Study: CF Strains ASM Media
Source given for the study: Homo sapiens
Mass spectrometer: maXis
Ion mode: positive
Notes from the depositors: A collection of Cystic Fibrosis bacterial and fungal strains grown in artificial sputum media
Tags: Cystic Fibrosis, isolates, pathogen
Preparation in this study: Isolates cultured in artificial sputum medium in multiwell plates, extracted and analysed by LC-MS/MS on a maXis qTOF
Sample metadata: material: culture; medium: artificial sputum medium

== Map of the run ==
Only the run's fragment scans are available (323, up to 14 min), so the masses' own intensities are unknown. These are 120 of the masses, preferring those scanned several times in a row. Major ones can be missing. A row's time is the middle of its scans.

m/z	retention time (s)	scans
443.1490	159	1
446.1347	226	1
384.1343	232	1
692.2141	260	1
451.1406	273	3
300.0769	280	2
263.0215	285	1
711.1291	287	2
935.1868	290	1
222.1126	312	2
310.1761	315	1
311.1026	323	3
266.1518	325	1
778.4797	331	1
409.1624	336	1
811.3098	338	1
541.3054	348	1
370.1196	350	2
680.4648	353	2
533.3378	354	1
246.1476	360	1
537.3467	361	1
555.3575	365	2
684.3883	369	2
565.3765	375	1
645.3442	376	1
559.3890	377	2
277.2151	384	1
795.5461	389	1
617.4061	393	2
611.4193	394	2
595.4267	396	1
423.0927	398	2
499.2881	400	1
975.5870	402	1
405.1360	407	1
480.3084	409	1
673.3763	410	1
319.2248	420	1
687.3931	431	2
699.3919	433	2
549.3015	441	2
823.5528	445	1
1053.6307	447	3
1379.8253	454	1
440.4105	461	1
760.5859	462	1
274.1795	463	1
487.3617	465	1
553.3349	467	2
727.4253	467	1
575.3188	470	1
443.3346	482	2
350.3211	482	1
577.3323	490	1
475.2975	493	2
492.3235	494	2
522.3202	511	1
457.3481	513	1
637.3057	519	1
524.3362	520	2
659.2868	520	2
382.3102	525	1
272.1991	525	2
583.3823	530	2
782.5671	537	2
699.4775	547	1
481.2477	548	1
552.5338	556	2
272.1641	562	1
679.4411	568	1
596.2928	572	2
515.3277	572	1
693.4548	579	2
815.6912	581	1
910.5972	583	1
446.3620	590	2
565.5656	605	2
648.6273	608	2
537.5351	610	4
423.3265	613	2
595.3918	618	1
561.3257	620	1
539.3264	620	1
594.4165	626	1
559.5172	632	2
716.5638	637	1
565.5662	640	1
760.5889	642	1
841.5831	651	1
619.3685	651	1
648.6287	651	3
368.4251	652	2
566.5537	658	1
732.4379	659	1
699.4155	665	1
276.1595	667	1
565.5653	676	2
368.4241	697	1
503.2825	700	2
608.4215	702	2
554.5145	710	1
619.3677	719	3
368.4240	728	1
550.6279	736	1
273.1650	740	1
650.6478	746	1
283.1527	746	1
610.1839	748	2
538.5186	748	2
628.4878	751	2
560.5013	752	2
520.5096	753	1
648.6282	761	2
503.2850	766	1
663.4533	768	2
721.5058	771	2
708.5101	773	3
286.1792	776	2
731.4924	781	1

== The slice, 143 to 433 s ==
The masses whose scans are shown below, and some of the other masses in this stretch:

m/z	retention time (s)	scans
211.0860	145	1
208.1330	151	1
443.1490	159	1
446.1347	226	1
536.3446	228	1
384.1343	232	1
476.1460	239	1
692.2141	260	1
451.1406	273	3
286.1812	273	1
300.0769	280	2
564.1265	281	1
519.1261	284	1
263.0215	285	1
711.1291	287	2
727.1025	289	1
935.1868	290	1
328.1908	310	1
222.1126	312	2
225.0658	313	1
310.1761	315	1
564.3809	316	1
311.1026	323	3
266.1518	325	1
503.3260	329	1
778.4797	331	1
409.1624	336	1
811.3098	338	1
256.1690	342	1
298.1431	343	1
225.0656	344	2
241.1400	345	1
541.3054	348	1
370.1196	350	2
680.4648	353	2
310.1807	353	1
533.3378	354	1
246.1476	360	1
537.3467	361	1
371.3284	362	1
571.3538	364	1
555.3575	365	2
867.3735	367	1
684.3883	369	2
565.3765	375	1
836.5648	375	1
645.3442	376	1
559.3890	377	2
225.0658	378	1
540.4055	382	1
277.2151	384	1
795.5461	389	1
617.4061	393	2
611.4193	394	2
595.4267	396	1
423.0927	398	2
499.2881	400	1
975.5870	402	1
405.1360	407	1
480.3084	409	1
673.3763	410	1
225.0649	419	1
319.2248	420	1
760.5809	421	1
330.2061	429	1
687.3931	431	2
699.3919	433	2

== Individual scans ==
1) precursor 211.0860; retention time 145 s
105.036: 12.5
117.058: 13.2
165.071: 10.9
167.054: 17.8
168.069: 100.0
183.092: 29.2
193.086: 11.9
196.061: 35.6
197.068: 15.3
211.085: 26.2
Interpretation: Likely formula C13H10N2O ([M+H]+, ion C13H11N2O+).
Assigned peaks:
211.085: precursor
183.092: C12H11N2+ loss of CO
Ranked candidates:
Pyocyanin, C[n+]1c2ccccc2nc2c([O-])cccc21 as [M+H]+ 34%
C[n+]1c2ccccc2nc2cc(O)ccc21 as [M]+ 4%
not listed 62%

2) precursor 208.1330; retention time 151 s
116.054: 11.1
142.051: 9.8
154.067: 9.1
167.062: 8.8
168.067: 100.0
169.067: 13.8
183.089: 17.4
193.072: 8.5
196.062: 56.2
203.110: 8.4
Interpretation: Tentative composition C12H18NO2+. Much of the strong signal is not assigned to this ion.

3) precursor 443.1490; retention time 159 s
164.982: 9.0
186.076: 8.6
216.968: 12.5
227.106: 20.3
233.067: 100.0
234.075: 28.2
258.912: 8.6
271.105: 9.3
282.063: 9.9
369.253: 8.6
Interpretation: Tentative composition C26H20N4NaO2+. Another ion of the same compound would help confirm this.
Assigned peaks:
282.063: C16H9N3NaO+ loss of C10H11NO
233.067: C13H10N2NaO+

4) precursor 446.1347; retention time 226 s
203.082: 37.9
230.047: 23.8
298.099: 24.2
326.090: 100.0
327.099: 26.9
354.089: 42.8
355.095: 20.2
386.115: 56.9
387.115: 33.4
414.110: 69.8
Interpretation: Tentative composition C24H20N3O6+.
Assigned peaks:
414.110: C23H16N3O5+ loss of CH4O
386.115: C22H16N3O4+ loss of C2H4O2
354.089: C21H12N3O3+ loss of C3H8O3
203.082: C11H11N2O2+
Ranked candidates for C24H19N3O6 [M+H]+:
COC(=O)c1cccc(Nc2cc3c(cc2Nc2cccc(C(=O)OC)c2)C(=O)NC3=O)c1 19%
Lycogarbin-A, COC(=O)c1[nH]c(C(=O)OC)c(-c2c[nH]c3ccc(O)cc23)c1-c1c[nH]c2ccc(O)cc12 16%
COC(=O)C(=O)c1c(C(=O)OC)nc2[nH]n(-c3ccccc3)c(=O)c2c1Cc1ccccc1 9%
COC(=O)c1ccccc1Nc1cc2c(cc1Nc1ccccc1C(=O)OC)C(=O)NC2=O 5%
not listed 51%

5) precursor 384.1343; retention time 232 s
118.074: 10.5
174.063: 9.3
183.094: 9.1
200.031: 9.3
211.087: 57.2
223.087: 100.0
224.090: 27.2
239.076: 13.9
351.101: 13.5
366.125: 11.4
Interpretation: Neutral losses: H2O to 366.125. No confident formula. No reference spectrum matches.

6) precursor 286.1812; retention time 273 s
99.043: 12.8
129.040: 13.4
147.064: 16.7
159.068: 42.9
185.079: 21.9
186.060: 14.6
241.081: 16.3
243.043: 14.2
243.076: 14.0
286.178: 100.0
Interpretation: Tentative composition C18H24NO2+. Much of the strong signal is not assigned to this ion.

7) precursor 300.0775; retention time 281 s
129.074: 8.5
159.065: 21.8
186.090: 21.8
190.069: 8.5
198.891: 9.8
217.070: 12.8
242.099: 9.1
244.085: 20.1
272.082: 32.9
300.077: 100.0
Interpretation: Neutral losses: CO to 272.082. No confident formula. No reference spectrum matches.

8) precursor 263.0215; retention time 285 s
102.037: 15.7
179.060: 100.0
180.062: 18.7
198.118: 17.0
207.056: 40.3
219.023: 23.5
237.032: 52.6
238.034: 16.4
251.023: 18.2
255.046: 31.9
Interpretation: Tentative composition C13H8KN2O2+. Another ion of the same compound would help confirm this. Much of the strong signal is not assigned to this ion.

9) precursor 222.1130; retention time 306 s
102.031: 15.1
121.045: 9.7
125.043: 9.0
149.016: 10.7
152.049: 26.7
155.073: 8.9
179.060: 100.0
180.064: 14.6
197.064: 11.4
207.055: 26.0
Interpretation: Tentative composition C12H16NO3+. Much of the strong signal is not assigned to this ion.

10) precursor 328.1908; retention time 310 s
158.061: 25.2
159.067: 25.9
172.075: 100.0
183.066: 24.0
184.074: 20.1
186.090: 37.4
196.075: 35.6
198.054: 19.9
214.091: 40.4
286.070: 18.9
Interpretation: The ion is C20H26NO3+.

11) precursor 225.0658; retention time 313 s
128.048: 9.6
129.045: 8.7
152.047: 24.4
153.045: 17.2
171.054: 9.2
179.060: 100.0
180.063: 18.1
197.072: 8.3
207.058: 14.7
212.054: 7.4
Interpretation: [M+H]+ of C13H8N2O2; best candidate, uncertain: phenazine-1-carboxylic acid, O=C(O)c1cccc2nc3ccccc3nc12. Likely class: Diazanaphthalenes.
Assigned peaks:
197.072: C12H9N2O+ loss of CO
179.060: C12H7N2+ loss of CH2O2
129.045: C8H5N2+ loss of C5H4O2
128.048: C9H6N+ loss of C4H3NO2
Ranked candidates for C13H8N2O2 [M+H]+:
phenazine-1-carboxylic acid, O=C(O)c1cccc2nc3ccccc3nc12 61%
not listed 39%

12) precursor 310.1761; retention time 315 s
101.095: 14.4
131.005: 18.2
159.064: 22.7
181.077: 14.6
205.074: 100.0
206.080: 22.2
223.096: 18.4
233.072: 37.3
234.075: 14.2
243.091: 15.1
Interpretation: Tentative composition C18H25NNaO2+. Another ion of the same compound would help confirm this. Much of the strong signal is not assigned to this ion.

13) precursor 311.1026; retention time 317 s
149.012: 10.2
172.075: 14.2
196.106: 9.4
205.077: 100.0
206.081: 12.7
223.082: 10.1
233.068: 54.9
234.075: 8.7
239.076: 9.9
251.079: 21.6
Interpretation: Tentative composition C17H15N2O4+.
Assigned peaks:
234.075: C12H12NO4+ loss of C5H3N
205.077: C14H9N2+ loss of C3H6O4
172.075: C11H10NO+ loss of C6H5NO3
Ranked candidates for C17H14N2O4 [M+H]+:
COC(=O)c1nc2ccccn2c1-c1cccc(CC(=O)O)c1 15%
not listed 85%

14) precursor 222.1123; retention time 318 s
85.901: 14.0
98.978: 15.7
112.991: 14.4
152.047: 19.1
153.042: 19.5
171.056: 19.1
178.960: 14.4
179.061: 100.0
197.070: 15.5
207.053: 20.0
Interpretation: Tentative composition C12H16NO3+. Much of the strong signal is not assigned to this ion.

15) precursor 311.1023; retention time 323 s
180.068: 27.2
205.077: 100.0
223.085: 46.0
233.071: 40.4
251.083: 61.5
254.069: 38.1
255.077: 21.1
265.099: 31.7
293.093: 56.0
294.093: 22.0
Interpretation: Likely formula C17H14N2O4 ([M+H]+, ion C17H15N2O4+).
Assigned peaks:
293.093: C17H13N2O3+ loss of H2O
265.099: C16H13N2O2+ loss of CH2O2
255.077: C14H11N2O3+ loss of C3H4O
251.083: C15H11N2O2+ loss of C2H4O2
233.071: C15H9N2O+ loss of C2H6O3
223.085: C14H11N2O+ loss of C3H4O3
205.077: C14H9N2+ loss of C3H6O4

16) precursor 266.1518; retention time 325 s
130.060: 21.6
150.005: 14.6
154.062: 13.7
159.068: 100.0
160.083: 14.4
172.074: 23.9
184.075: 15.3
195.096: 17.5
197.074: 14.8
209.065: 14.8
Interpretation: [M+Na]+ of C16H21NO; a weak lead is HHQ, CCCCCCCc1cc(=O)c2ccccc2[nH]1 or something close to it.
Assigned peaks:
172.074: C9H11NNaO+ loss of C7H10
154.062: C9H9NNa+ loss of C7H12O
Ranked candidates for C16H21NO [M+Na]+:
HHQ, CCCCCCCc1cc(=O)c2ccccc2[nH]1 43%
not listed 57%

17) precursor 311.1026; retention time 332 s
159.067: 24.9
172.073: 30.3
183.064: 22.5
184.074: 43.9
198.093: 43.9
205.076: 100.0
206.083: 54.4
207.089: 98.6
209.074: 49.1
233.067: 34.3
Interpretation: No confident formula. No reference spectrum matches.

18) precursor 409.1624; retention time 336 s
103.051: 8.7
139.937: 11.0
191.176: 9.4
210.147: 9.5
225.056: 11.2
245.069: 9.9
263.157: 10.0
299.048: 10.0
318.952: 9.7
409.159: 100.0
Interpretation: Tentative composition C22H26NaO6+. This scan alone may not settle the call.

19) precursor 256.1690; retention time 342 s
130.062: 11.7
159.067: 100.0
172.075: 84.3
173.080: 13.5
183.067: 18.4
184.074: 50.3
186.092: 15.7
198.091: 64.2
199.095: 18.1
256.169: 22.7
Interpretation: Tentative formulas, best first: C17H22NO+, score 0.89. Top candidate: [M+H]+ of C17H21NO. Assuming C17H22NO+: fragments: 198.091 C13H12NO+, 186.092 C12H12NO+, 172.075 C11H10NO+. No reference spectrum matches.

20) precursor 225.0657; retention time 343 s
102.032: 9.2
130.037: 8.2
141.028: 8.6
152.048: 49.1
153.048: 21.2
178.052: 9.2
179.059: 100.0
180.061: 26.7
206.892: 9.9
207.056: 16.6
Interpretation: The ion is C13H9N2O2+.

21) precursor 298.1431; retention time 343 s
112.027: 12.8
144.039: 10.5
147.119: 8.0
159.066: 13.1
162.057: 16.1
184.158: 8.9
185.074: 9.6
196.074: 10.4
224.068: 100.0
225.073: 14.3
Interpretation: Tentative composition C18H20NO3+. Much of the strong signal is not assigned to this ion.

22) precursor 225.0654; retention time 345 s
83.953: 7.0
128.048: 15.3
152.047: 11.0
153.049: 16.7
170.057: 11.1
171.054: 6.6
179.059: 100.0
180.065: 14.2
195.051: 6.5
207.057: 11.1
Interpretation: [M+H]+ of C13H8N2O2; best candidate, uncertain: phenazine-1-carboxylic acid, O=C(O)c1cccc2nc3ccccc3nc12. Likely class: Diazanaphthalenes.
Assigned peaks:
207.057: C13H7N2O+ loss of H2O
179.059: C12H7N2+ loss of CH2O2
171.054: C10H7N2O+ loss of C3H2O
128.048: C9H6N+ loss of C4H3NO2
Ranked candidates for C13H8N2O2 [M+H]+:
phenazine-1-carboxylic acid, O=C(O)c1cccc2nc3ccccc3nc12 61%
not listed 39%

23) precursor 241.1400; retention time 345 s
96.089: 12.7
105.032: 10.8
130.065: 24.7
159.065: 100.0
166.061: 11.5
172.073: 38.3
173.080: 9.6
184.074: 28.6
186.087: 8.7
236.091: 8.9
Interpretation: No confident formula. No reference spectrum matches.

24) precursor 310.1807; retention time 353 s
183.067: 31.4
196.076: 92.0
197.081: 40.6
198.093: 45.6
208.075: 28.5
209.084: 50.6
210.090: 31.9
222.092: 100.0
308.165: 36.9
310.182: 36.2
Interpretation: Tentative composition C20H24NO2+.

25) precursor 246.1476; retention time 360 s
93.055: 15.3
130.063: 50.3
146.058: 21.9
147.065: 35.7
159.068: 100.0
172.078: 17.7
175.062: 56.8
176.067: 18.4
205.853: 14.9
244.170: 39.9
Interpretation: Tentative composition C15H20NO2+. Much of the strong signal is not assigned to this ion.

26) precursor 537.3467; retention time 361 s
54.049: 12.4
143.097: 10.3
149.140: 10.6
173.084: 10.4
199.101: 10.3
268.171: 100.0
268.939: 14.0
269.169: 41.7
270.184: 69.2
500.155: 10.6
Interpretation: Likely formula C17H23NO ([2M+Na]+, ion C34H46N2NaO2+). Another ion of the same compound would help confirm this.
Assigned peaks:
268.171: C18H22NO+

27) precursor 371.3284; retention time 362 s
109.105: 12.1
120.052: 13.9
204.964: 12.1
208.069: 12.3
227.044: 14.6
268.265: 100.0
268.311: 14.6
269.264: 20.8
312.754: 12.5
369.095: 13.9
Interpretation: The ion is C21H43N2O3+. This scan alone may not settle the call. Much of the strong signal is not assigned to this ion.

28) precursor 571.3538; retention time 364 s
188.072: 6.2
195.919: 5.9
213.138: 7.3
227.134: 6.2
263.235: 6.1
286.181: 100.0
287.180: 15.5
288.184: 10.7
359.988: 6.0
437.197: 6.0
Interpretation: Tentative composition C36H47N2O4+. Another ion of the same compound would help confirm this.
Assigned peaks:
287.180: C22H23+
286.181: C18H24NO2+
213.138: C14H17N2+
188.072: C11H10NO2+

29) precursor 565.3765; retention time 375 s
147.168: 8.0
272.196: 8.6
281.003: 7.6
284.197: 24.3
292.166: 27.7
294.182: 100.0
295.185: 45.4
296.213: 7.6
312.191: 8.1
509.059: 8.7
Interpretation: Tentative composition C36H50N2NaO2+. Another ion of the same compound would help confirm this.
Assigned peaks:
312.191: C18H27NNaO2+
294.182: C18H25NNaO+
292.166: C18H23NNaO+
284.197: C17H27NNaO+
272.196: C16H27NNaO+

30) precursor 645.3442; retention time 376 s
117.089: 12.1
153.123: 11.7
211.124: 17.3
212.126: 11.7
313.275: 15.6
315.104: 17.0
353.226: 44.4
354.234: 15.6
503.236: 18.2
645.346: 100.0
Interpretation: Likely formula C30H54O13 ([M+Na]+, ion C30H54NaO13+). This scan alone may not settle the call.
Assigned peaks:
645.346: precursor
313.275: C19H37O3+
Ranked candidates for C30H54O13 [M+Na]+:
CCCCCCCC(CC(=O)OC(CCCCC)CC(=O)O)OC1OC(C)C(O)C(O)C1OC1OC(C)C(O)C(O)C1O 38%
CCCCCCC(CC(=O)O)OC(=O)CC(CCCCCC)OC1OC(C)C(O)C(O)C1OC1OC(C)C(O)C(O)C1O 8%
CCCCCCCC(CC(=O)O)OC(=O)CC(CCCCC)OC1OC(C)C(O)C(O)C1OC1OC(C)C(O)C(O)C1O 7%
not listed 47%

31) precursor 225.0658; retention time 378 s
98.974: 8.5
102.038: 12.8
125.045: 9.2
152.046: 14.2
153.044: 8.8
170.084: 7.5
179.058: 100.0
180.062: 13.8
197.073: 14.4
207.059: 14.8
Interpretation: [M+H]+ of C13H8N2O2; best candidate, uncertain: phenazine-1-carboxylic acid, O=C(O)c1cccc2nc3ccccc3nc12.

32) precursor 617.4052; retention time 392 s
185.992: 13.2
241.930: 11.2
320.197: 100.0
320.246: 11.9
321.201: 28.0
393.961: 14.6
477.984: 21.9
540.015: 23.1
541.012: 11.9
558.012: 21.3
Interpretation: Tentative composition C40H54N2NaO2+. Another ion of the same compound would help confirm this. Much of the strong signal is not assigned to this ion.

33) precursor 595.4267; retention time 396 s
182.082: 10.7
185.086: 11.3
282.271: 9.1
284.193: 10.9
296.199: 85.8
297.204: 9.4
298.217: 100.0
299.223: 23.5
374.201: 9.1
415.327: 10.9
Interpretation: Tentative composition C40H55N2O2+. This scan alone may not settle the call.
Assigned peaks:
298.217: C20H28NO+
296.199: C20H26NO+

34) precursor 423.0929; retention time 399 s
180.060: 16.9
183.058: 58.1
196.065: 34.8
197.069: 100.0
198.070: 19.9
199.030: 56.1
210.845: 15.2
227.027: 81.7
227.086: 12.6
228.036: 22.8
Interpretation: No confident formula. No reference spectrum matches.

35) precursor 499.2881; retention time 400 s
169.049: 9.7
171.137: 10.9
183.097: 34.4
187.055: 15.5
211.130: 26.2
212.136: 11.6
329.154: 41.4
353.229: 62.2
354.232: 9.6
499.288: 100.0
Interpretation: Tentative composition C24H44NaO9+.

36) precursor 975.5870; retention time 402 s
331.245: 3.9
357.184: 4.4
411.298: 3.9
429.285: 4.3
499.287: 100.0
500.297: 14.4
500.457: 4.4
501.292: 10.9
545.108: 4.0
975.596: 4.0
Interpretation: Likely formula C24H44O9 ([2M+Na]+, ion C48H88NaO18+). Another ion of the same compound would help confirm this.
Assigned peaks:
975.596: precursor
501.292: C22H45O12+

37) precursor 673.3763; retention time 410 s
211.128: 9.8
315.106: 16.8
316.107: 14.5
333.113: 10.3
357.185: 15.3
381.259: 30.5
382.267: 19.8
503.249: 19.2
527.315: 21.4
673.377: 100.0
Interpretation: Likely formula C32H58O13 ([M+Na]+, ion C32H58NaO13+).
Assigned peaks:
673.377: precursor
527.315: C26H48NaO9+ loss of C6H10O4
381.259: C20H38NaO5+

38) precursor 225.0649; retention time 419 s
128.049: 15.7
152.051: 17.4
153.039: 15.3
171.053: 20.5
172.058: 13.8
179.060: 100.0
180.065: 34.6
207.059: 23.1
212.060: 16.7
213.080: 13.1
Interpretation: [M+H]+ of C13H8N2O2; a weak lead is phenazine-1-carboxylic acid, O=C(O)c1cccc2nc3ccccc3nc12 or something close to it. Much of the strong signal is not assigned to this ion.

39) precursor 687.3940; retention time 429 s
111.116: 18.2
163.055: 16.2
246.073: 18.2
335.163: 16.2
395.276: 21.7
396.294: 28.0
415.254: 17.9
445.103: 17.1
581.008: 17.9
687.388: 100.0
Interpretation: Tentative composition C33H60NaO13+. This scan alone may not settle the call.

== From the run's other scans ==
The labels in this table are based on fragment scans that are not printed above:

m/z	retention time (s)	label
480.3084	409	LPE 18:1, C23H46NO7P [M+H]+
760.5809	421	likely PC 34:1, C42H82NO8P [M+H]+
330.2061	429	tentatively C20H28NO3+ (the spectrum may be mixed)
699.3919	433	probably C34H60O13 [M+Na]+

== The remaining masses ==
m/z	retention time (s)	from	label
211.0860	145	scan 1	probably C13H10N2O [M+H]+
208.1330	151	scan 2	tentatively C12H18NO2+ (the spectrum may be mixed)
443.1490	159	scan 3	tentatively C26H20N4NaO2+
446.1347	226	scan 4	tentatively C24H20N3O6+
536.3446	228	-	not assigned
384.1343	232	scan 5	not assigned
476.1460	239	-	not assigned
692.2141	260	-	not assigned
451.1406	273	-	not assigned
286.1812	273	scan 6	tentatively C18H24NO2+ (the spectrum may be mixed)
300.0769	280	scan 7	not assigned
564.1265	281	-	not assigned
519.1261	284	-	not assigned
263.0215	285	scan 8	tentatively C13H8KN2O2+ (the spectrum may be mixed)
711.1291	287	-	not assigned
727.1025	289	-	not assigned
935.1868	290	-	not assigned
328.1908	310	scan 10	probably C20H26NO3+
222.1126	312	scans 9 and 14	tentatively C12H16NO3+ (the spectrum may be mixed)
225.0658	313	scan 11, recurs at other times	tentatively phenazine-1-carboxylic acid, C13H8N2O2 [M+H]+ (perhaps background, or a peak's tail)
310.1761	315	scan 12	tentatively C18H25NNaO2+ (the spectrum may be mixed)
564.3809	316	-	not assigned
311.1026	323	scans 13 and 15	probably C17H14N2O4 [M+H]+
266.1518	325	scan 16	tentatively HHQ or an isomer, C16H21NO [M+Na]+
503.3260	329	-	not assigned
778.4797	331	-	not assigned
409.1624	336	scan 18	tentatively C22H26NaO6+
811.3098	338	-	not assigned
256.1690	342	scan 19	not assigned
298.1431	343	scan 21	tentatively C18H20NO3+ (the spectrum may be mixed)
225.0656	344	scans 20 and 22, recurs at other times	tentatively phenazine-1-carboxylic acid, C13H8N2O2 [M+H]+ (perhaps background, or a peak's tail)
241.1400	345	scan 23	not assigned
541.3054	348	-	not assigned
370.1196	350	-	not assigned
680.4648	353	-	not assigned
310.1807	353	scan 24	tentatively C20H24NO2+
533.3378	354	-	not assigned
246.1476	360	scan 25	tentatively C15H20NO2+ (the spectrum may be mixed)
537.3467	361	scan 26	probably C17H23NO [2M+Na]+
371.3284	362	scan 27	probably C21H43N2O3+ (the spectrum may be mixed)
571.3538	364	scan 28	tentatively C36H47N2O4+
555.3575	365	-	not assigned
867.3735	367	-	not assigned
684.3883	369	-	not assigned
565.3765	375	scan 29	tentatively C36H50N2NaO2+
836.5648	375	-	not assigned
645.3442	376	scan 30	probably C30H54O13 [M+Na]+
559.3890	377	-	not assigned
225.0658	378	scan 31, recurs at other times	tentatively phenazine-1-carboxylic acid, C13H8N2O2 [M+H]+ (perhaps background, or a peak's tail)
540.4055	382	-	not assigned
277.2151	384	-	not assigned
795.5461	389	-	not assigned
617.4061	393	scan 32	tentatively C40H54N2NaO2+ (the spectrum may be mixed)
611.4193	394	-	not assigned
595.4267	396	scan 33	tentatively C40H55N2O2+
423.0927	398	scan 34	not assigned
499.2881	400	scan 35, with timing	probably [M+Na]+ of the molecule that gives 975.5870 (C24H44O9)
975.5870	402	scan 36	probably C24H44O9 [2M+Na]+
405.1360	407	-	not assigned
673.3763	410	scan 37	probably C32H58O13 [M+Na]+
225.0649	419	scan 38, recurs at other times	tentatively phenazine-1-carboxylic acid or an isomer, C13H8N2O2 [M+H]+ (the spectrum may be mixed) (perhaps background, or a peak's tail)
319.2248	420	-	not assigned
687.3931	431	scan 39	tentatively C33H60NaO13+

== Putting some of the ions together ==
- At 402 s, 2 masses probably come from one molecule, C24H44O9: 975.5870 [2M+Na]+ and 499.2881 [M+Na]+.